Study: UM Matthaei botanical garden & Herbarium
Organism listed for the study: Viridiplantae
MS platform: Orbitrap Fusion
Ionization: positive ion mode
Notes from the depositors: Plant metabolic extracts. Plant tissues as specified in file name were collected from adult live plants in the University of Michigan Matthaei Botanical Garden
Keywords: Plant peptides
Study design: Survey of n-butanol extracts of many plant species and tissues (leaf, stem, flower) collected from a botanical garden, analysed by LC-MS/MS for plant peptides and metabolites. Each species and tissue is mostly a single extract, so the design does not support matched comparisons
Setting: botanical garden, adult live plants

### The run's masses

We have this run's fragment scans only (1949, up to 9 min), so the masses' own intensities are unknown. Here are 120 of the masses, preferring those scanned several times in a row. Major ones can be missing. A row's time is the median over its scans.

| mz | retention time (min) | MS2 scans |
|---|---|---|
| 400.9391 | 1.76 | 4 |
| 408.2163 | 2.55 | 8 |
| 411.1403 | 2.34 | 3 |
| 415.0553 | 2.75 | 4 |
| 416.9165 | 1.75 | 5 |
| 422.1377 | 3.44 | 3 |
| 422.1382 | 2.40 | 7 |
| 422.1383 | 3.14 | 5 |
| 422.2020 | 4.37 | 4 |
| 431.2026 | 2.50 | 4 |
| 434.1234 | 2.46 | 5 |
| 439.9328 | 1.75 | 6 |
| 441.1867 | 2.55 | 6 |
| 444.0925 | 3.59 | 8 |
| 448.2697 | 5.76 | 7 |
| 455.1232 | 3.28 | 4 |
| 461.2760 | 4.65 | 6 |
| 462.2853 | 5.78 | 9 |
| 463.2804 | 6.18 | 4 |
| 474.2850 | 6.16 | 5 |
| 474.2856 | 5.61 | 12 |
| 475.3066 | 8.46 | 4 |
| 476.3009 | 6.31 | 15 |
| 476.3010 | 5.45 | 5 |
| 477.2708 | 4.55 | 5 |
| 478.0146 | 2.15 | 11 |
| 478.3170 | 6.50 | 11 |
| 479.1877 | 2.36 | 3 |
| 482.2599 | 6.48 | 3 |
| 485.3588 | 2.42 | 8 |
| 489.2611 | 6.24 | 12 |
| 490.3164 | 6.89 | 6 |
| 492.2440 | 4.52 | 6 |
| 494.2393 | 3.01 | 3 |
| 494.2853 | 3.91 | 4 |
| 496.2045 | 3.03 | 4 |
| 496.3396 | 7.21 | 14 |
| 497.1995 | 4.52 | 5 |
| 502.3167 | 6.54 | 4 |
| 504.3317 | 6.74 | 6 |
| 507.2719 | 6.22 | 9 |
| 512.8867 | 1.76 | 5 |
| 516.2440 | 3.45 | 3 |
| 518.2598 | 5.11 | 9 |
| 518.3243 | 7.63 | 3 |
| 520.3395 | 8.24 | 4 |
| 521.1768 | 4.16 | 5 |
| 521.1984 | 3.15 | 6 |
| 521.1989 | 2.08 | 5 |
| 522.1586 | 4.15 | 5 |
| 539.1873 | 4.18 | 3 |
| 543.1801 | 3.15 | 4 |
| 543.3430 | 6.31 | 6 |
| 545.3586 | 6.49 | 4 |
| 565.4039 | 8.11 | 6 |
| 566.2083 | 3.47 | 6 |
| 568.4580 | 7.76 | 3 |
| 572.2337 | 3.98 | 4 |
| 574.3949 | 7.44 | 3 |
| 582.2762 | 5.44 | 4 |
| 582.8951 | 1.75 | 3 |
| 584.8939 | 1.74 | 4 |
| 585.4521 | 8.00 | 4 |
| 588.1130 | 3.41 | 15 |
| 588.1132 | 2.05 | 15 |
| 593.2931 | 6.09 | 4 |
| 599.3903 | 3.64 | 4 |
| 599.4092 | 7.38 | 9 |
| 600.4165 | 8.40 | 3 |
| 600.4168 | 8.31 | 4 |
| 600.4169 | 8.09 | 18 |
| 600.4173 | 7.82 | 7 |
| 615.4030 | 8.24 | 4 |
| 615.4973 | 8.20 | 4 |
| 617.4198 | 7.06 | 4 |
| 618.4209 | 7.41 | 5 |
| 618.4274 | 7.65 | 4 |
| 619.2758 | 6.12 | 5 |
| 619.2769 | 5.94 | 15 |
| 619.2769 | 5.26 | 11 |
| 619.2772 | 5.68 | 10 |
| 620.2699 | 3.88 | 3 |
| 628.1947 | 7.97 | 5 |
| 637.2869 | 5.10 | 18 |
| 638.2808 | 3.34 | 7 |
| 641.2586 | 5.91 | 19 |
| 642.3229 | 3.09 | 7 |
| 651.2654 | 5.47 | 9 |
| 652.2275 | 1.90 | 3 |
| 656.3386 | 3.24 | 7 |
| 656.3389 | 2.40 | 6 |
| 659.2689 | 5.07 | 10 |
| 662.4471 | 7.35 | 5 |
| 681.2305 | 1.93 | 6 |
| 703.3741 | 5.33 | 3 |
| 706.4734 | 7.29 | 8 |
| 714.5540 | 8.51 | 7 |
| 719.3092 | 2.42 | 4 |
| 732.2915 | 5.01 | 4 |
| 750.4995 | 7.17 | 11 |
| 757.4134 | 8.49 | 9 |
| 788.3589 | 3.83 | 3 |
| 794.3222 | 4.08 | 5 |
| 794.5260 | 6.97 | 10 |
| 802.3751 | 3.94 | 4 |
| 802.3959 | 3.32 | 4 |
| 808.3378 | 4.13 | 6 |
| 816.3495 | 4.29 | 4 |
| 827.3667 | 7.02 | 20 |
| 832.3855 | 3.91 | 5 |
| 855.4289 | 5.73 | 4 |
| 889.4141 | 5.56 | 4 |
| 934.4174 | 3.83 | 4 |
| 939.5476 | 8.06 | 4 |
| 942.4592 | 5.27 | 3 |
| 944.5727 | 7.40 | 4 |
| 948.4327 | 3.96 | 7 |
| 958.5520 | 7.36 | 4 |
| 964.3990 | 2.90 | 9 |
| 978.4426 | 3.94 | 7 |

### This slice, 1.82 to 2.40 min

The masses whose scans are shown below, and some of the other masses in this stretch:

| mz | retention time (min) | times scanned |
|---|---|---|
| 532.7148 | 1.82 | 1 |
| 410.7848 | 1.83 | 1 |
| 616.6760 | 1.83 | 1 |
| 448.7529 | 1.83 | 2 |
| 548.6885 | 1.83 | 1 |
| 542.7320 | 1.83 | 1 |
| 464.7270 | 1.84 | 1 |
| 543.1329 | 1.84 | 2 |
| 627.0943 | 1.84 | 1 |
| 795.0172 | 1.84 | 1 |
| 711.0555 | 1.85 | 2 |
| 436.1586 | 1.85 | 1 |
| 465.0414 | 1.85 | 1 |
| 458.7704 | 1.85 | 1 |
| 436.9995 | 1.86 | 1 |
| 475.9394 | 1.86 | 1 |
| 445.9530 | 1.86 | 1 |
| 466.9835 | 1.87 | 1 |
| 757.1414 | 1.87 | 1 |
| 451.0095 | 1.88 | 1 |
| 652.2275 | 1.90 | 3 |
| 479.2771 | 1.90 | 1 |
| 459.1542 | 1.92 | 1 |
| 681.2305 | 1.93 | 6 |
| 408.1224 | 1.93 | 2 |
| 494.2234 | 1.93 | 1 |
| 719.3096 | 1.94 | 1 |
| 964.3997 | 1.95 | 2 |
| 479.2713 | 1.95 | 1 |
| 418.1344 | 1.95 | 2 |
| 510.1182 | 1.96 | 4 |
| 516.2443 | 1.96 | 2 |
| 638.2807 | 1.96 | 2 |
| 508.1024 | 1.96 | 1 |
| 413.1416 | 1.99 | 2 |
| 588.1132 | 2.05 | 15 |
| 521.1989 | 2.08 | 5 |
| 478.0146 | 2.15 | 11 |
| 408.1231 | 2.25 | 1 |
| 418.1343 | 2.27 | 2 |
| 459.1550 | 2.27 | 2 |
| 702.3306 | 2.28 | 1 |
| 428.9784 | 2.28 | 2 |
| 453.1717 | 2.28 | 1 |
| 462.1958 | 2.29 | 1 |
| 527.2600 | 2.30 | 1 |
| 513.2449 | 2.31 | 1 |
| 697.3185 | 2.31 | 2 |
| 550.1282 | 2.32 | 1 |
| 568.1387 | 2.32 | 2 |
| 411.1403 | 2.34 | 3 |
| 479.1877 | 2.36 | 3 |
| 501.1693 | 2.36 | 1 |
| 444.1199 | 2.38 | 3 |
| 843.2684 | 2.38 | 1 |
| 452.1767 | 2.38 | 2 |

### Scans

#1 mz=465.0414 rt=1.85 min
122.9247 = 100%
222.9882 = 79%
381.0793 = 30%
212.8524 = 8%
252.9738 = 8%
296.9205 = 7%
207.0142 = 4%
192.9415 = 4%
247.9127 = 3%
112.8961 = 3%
Likely inorganic or metal-containing ion. Estimated probability 0.65.

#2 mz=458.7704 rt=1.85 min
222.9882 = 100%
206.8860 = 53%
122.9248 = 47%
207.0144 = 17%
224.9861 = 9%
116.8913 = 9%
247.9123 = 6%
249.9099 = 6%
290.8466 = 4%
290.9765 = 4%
Likely inorganic or metal-containing ion. Estimated probability 0.80.

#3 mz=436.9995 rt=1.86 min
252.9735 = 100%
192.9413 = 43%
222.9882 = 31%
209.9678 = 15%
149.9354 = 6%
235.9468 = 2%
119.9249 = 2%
Likely inorganic or metal-containing ion. Estimated probability 0.65.

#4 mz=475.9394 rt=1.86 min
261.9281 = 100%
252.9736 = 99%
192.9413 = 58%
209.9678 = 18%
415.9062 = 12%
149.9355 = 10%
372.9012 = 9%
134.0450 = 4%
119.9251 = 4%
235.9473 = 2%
Likely inorganic or metal-containing ion. Estimated probability 0.65.

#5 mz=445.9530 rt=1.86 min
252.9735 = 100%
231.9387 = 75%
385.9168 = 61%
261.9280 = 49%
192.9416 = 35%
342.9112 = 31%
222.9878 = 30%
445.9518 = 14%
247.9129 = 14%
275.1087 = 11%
Likely inorganic or metal-containing ion. Estimated probability 0.65.

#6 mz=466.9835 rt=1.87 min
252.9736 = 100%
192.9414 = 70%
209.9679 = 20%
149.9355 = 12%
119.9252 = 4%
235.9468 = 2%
Likely inorganic or metal-containing ion. Estimated probability 0.65.

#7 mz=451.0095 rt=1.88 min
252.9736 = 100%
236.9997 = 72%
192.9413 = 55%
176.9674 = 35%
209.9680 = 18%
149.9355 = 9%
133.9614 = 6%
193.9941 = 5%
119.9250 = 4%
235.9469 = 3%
Likely inorganic or metal-containing ion. Estimated probability 0.65.

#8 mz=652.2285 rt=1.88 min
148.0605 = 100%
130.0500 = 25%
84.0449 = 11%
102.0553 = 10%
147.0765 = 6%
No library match. Ranked ion formulas (unconfirmed): C36H34N3O9+, score 0.12. Small ions: 148.0605 C5H10NO4+, 147.0765 C5H11N2O3+, 130.0500 C5H8NO3+, 102.0553 C4H8NO2+, 84.0449 C4H6NO+.

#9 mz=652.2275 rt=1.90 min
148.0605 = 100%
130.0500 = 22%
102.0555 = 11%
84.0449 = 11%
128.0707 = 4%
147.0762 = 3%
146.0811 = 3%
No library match. Formula: undetermined. Small ions: 148.0605 C5H10NO4+, 130.0500 C5H8NO3+, 102.0555 C4H8NO2+, 84.0449 C4H6NO+.

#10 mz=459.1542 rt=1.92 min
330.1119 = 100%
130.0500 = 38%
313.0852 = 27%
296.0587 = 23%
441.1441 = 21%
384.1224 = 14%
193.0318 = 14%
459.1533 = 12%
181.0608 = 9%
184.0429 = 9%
Ion C18H27N4O8S+, likely [M+H]+ of C18H26N4O8S; structure open. Estimated probability 1.00.
Peak formulas, by exact mass:
- 459.1533 precursor
- 441.1441 C18H25N4O7S+
- 384.1224 C16H22N3O6S+
- 330.1119 C13H20N3O5S+
- 313.0852 C13H17N2O5S+
- 296.0587 C13H14NO5S+
- 193.0318 C10H9O2S+
- 184.0429 C8H10NO2S+
- 181.0608 C8H9N2O3+
- 130.0500 C5H8NO3+

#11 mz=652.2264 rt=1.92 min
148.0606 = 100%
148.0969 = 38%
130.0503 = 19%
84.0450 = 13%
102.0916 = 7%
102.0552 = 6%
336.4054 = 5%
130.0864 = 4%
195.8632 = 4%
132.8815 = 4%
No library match. Formula: undetermined. Small ions: 148.0969 C6H14NO3+, 148.0606 C5H10NO4+, 130.0503 C5H8NO3+, 102.0916 C5H12NO+, 102.0552 C4H8NO2+.

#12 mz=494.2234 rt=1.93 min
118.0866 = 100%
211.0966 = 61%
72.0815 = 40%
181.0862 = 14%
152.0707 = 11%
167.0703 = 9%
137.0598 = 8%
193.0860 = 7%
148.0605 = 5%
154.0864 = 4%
Ion formula probably C21H36NO12+. Estimated probability 0.60.
Peak formulas, by exact mass:
- 211.0966 C11H15O4+
- 193.0860 C11H13O3+
- 181.0862 C10H13O3+
- 167.0703 C9H11O3+
- 152.0707 C8H10NO2+
- 137.0598 C8H9O2+

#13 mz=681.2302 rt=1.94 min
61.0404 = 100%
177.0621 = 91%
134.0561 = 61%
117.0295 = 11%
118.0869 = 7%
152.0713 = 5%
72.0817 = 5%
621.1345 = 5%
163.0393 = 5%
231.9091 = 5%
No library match. Formula: undetermined. Small ions: 152.0713 C8H10NO2+, 118.0869 C5H12NO2+.

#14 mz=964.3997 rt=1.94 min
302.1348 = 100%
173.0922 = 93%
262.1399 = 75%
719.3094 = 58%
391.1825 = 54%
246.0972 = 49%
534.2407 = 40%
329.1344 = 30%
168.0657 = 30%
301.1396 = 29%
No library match. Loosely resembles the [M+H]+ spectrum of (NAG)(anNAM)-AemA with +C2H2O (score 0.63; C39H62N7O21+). Formula: undetermined. Small ions: 173.0922 C7H13N2O3+, 168.0657 C8H10NO3+.

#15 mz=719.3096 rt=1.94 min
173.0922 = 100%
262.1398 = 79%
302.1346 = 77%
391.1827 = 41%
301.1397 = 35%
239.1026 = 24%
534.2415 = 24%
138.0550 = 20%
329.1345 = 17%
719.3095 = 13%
Ion C29H47N6O15+, likely [M+H]+ of C29H46N6O15; structure open. Estimated probability 0.82. Class: Carboxylic acids and derivatives.
Peak formulas, by exact mass:
- 719.3095 precursor
- 329.1345 C14H21N2O7+
- 302.1346 C12H20N3O6+
- 301.1397 C13H21N2O6+
- 262.1398 C10H20N3O5+
- 239.1026 C11H15N2O4+
- 173.0922 C7H13N2O3+
- 138.0550 C7H8NO2+
Candidates, with the chance of each:
- CC(=O)NC1C(O)OC(CO)C(O)C1OC(C)C(=O)NC(C)C(=O)NC(CCC(=O)NC(CCCC(N)C(=O)O)C(=O)NC(C)C(=O)O)C(=O)O as [M+H-H2O]+ 6%
- CC(=O)NC1C2OCC(O2)C(O)C1OC(C)C(=O)NC(C)C(=O)NC(CCC(=O)NC(CCCC(N)C(=O)O)C(=O)NC(C)C(=O)O)C(=O)O as [M+H]+ (in silico) 6%
- CC(=O)NC1C2OCC(O2)C(O)C1OC(C)C(=O)NC(C)C(=O)NC(CCC(=O)O)C(=O)NC(CCCC(N)C(=O)O)C(=O)NC(C)C(=O)O as [M+H]+ 3%
- other 85%

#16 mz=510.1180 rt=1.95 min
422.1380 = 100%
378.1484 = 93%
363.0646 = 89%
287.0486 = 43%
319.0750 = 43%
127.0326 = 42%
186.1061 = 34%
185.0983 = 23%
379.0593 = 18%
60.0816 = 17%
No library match. Ranked ion formulas (unconfirmed): C21H24N3O10S+, score 0.11.

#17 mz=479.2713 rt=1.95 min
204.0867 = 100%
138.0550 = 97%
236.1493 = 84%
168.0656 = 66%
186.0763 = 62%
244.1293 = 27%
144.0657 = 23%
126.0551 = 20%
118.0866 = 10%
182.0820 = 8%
Ion formula probably C20H39N4O9+. Estimated probability 0.84.
Peak formulas, by exact mass:
- 244.1293 C10H18N3O4+
- 236.1493 C10H22NO5+
- 204.0867 C8H14NO5+
- 186.0763 C8H12NO4+
- 182.0820 C9H12NO3+
- 168.0656 C8H10NO3+
- 144.0657 C6H10NO3+
- 138.0550 C7H8NO2+
- 126.0551 C6H8NO2+
- 118.0866 C5H12NO2+

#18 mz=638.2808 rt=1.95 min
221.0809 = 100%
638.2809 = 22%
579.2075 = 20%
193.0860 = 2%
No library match. Ranked ion formulas (unconfirmed): C31H44NO13+, score 0.84. Top candidate: [M+NH4]+ of C31H40O13. Assuming C31H44NO13+: assigned product ions: 579.2075 C28H35O13+, 221.0809 C12H13O4+. Precursor loses C3H9N to 579.2075.

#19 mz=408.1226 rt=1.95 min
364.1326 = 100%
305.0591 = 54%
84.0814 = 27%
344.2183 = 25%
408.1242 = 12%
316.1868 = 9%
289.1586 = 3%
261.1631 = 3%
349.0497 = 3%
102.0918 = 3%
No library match. Ranked ion formulas (unconfirmed): C18H22N3O6S+, score 0.59. Top candidate: [M+H]+ of C18H21N3O6S. Assuming C18H22N3O6S+: assigned product ions: 364.1326 C17H22N3O4S+, 305.0591 C14H13N2O4S+, 84.0814 C5H10N+. Precursor loses CO2 to 364.1326.

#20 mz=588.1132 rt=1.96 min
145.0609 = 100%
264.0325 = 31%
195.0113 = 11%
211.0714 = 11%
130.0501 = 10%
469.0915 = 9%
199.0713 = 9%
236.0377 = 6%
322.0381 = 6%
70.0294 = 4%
Ion formula probably C22H26N3O14S+. Estimated probability 0.53.
Peak formulas, by exact mass:
- 469.0915 C19H21N2O10S+
- 322.0381 C14H12NO6S+
- 264.0325 C12H10NO4S+
- 236.0377 C11H10NO3S+
- 211.0714 C9H11N2O4+
- 199.0713 C8H11N2O4+
- 195.0113 C9H7O3S+
- 145.0609 C5H9N2O3+
- 130.0501 C5H8NO3+
- 70.0294 C3H4NO+

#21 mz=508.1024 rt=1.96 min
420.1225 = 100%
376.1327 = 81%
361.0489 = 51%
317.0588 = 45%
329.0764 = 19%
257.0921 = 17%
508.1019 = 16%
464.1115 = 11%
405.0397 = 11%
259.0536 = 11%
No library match. Formula: undetermined.

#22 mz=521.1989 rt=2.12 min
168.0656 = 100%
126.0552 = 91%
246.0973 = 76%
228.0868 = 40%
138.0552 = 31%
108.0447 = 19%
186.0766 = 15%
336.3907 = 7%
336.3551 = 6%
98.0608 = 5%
The ion is C21H33N2O13+. Estimated probability 0.98.
Peak formulas, by exact mass:
- 246.0973 C10H16NO6+
- 228.0868 C10H14NO5+
- 186.0766 C8H12NO4+
- 168.0656 C8H10NO3+
- 138.0552 C7H8NO2+
- 126.0552 C6H8NO2+
- 108.0447 C6H6NO+
- 98.0608 C5H8NO+
Candidates, with the chance of each:
- (DAG)(NAM)-None, CC(=O)NC1C(OC2C(CO)OC(O)C(NC(C)=O)C2OC(C)C(=O)O)OC(COC(C)=O)C(O)C1O as [M+H-H2O]+ 27%
- CC(=O)NC1C(OC2C3COC(O3)C(NC(C)=O)C2OC(C)C(=O)O)OC(COC(C)=O)C(O)C1O as [M+H]+ (in silico) 9%
- other 64%

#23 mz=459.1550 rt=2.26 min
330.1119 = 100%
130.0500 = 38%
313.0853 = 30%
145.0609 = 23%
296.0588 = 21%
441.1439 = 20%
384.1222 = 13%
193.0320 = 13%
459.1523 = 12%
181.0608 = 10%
Ion C18H27N4O8S+, likely [M+H]+ of C18H26N4O8S; structure open. Estimated probability 0.98. Class: Carboxylic acids and derivatives.
Peak formulas, by exact mass:
- 459.1523 precursor
- 441.1439 C18H25N4O7S+
- 384.1222 C16H22N3O6S+
- 330.1119 C13H20N3O5S+
- 313.0853 C13H17N2O5S+
- 296.0588 C13H14NO5S+
- 193.0320 C10H9O2S+
- 181.0608 C8H9N2O3+
- 145.0609 C5H9N2O3+
- 130.0500 C5H8NO3+

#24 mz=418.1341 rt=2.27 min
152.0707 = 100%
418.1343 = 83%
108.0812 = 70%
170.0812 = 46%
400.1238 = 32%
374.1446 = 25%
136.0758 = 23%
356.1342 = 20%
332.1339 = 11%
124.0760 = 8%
The ion is C17H24NO11+. Estimated probability 1.00. Class: Pyridines and derivatives.
Peak formulas, by exact mass:
- 418.1343 precursor
- 400.1238 C17H22NO10+
- 374.1446 C16H24NO9+
- 356.1342 C16H22NO8+
- 332.1339 C14H22NO8+
- 170.0812 C8H12NO3+
- 152.0707 C8H10NO2+
- 136.0758 C8H10NO+
- 124.0760 C7H10NO+
- 108.0812 C7H10N+

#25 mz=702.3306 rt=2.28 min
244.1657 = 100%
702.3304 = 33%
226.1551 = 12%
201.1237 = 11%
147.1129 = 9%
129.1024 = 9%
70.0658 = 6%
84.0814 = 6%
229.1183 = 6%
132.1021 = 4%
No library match. Formula: undetermined. Small ions: 147.1129 C6H15N2O2+, 129.1024 C6H13N2O+.

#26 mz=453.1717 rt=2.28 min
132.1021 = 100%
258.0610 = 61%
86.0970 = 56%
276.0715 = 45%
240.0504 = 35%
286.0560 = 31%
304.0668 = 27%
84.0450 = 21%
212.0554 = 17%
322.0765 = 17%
Ion formula probably C17H29N2O12+. Estimated probability 0.70. Class: Carboxylic acids and derivatives.
Peak formulas, by exact mass:
- 322.0765 C11H16NO10+
- 304.0668 C11H14NO9+
- 276.0715 C10H14NO8+
- 258.0610 C10H12NO7+
- 240.0504 C10H10NO6+
- 212.0554 C9H10NO5+
- 132.1021 C6H14NO2+
- 86.0970 C5H12N+
- 84.0450 C4H6NO+

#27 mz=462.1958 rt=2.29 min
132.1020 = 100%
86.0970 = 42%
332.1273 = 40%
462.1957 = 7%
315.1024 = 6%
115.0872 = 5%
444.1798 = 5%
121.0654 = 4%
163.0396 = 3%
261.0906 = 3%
Ion formula probably C20H32NO11+. Estimated probability 0.57.
Peak formulas, by exact mass:
- 462.1957 precursor
- 132.1020 C6H14NO2+
- 86.0970 C5H12N+

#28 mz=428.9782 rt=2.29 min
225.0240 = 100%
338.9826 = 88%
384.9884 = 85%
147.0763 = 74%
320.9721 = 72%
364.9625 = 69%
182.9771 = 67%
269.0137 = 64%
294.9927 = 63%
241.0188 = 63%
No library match. Formula: undetermined. Precursor loses CO2 to 384.9884, CH2O2 + H2O to 364.9625. Small ions: 147.0763 C5H11N2O3+.

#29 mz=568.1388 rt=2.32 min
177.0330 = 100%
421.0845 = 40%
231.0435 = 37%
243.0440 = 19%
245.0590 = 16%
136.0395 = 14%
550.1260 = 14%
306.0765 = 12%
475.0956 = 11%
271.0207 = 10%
Ion formula probably C19H30N5O11S2+. This ion alone may not settle the call. Estimated probability 0.70.
Peak formulas, by exact mass:
- 475.0956 C17H23N4O8S2+
- 245.0590 C9H13N2O4S+
- 136.0395 C7H6NO2+

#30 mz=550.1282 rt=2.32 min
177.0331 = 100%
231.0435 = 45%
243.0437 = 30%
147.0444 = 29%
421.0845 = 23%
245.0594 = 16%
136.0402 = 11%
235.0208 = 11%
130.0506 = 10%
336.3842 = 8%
Ion C19H28N5O10S2+, likely [M+H]+ of C19H27N5O10S2; structure open. Estimated probability 0.78. Class: Carboxylic acids and derivatives.
Peak formulas, by exact mass:
- 421.0845 C14H21N4O7S2+
- 147.0444 C9H7O2+
- 136.0402 C7H6NO2+
- 130.0506 C5H8NO3+

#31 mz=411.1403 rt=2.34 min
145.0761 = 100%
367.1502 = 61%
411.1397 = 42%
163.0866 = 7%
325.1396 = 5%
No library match. Ranked ion formulas (unconfirmed): C18H23N2O9+, score 0.40. Precursor loses CO2 to 367.1502. Small ions: 163.0866 C9H11N2O+, 145.0761 C9H9N2+.

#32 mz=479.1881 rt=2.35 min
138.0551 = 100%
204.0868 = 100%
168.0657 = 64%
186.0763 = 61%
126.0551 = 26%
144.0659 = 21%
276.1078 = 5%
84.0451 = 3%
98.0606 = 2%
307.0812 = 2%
[M+H-H2O]+ of C19H32N2O13; probably (NAG)(NAM)-None, CC(=O)NC1C(OC2C(CO)OC(O)C(NC(C)=O)C2OC(C)C(=O)O)OC(CO)C(O)C1O or a near isomer. Estimated probability 0.82. Class: Organooxygen compounds.
Peak formulas, by exact mass:
- 276.1078 C11H18NO7+
- 204.0868 C8H14NO5+
- 186.0763 C8H12NO4+
- 168.0657 C8H10NO3+
- 144.0659 C6H10NO3+
- 138.0551 C7H8NO2+
- 126.0551 C6H8NO2+
Candidates, with the chance of each:
- (NAG)(NAM)-None, CC(=O)NC1C(OC2C(CO)OC(O)C(NC(C)=O)C2OC(C)C(=O)O)OC(CO)C(O)C1O as [M+H-H2O]+ 48%
- (NAG)(anNAM)-None, CC(=O)NC1C(OC2C3COC(O3)C(NC(C)=O)C2OC(C)C(=O)O)OC(CO)C(O)C1O as [M+H]+ 7%
- beta-MurNAc-(1->4)-GlcpNAc, CC(=O)NC1C(O)OC(CO)C(OC2OC(CO)C(O)C(OC(C)C(=O)O)C2NC(C)=O)C1O as [M+H-H2O]+ 7%
- CC(=O)NC1C(OC(=O)C(C)OC2C(O)C(CO)OC(O)C2NC(C)=O)OC(CO)C(O)C1O as [M+H-H2O]+ 3%
- other 35%

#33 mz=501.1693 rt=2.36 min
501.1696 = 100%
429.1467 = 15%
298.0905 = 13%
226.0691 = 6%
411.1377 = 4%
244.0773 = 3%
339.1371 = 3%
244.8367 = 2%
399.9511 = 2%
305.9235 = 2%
The ion is C19H30N2NaO12+.

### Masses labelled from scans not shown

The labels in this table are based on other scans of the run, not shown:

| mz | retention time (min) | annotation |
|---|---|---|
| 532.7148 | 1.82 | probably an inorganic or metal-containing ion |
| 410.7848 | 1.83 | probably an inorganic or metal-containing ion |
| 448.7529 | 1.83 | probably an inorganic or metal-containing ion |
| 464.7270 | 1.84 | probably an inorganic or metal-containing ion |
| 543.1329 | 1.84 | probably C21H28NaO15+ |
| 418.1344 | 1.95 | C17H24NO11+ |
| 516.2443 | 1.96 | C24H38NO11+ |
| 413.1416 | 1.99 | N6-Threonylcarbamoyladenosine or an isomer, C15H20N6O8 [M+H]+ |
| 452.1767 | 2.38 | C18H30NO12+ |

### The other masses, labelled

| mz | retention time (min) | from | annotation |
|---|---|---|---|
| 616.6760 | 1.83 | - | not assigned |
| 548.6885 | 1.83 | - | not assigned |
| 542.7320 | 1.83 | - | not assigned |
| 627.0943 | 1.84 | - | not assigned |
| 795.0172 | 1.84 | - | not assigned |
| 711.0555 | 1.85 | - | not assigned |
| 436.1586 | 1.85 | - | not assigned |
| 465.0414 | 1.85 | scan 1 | probably an inorganic or metal-containing ion |
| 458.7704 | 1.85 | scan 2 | probably an inorganic or metal-containing ion |
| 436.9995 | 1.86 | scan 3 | probably an inorganic or metal-containing ion |
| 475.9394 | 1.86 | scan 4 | probably an inorganic or metal-containing ion |
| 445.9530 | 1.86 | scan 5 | probably an inorganic or metal-containing ion |
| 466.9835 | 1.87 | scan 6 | probably an inorganic or metal-containing ion |
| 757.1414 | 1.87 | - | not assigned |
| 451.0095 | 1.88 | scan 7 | probably an inorganic or metal-containing ion |
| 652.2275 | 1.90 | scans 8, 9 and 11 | not assigned |
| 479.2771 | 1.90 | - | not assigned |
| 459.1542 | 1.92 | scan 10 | probably C18H26N4O8S [M+H]+ |
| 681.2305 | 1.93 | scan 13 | not assigned |
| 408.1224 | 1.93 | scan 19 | not assigned |
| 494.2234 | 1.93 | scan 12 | tentatively C21H36NO12+ |
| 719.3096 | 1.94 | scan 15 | probably C29H46N6O15 [M+H]+ |
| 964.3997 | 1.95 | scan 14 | not assigned |
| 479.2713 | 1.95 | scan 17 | tentatively C20H39N4O9+ |
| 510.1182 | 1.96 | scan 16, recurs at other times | not assigned (perhaps background, or a peak's tail) |
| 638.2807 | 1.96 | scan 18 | not assigned |
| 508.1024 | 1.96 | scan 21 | not assigned |
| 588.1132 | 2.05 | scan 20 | tentatively C22H26N3O14S+ |
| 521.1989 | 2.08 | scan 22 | C21H33N2O13+ |
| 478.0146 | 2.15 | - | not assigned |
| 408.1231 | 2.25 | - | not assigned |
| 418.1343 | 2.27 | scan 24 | C17H24NO11+ |
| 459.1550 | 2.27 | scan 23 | probably C18H26N4O8S [M+H]+ |
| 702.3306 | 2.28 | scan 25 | not assigned |
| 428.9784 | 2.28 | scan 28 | not assigned |
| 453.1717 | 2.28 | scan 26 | tentatively C17H29N2O12+ |
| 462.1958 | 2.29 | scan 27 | tentatively C20H32NO11+ |
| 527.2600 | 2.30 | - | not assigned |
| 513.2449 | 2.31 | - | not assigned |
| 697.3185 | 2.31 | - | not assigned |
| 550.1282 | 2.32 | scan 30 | probably C19H27N5O10S2 [M+H]+ |
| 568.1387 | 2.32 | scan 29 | tentatively C19H30N5O11S2+ |
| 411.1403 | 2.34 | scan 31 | not assigned |
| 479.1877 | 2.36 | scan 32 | likely (NAG)(NAM)-None or an isomer, C19H32N2O13 [M+H-H2O]+ |
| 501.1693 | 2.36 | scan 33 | probably C19H30N2NaO12+ |
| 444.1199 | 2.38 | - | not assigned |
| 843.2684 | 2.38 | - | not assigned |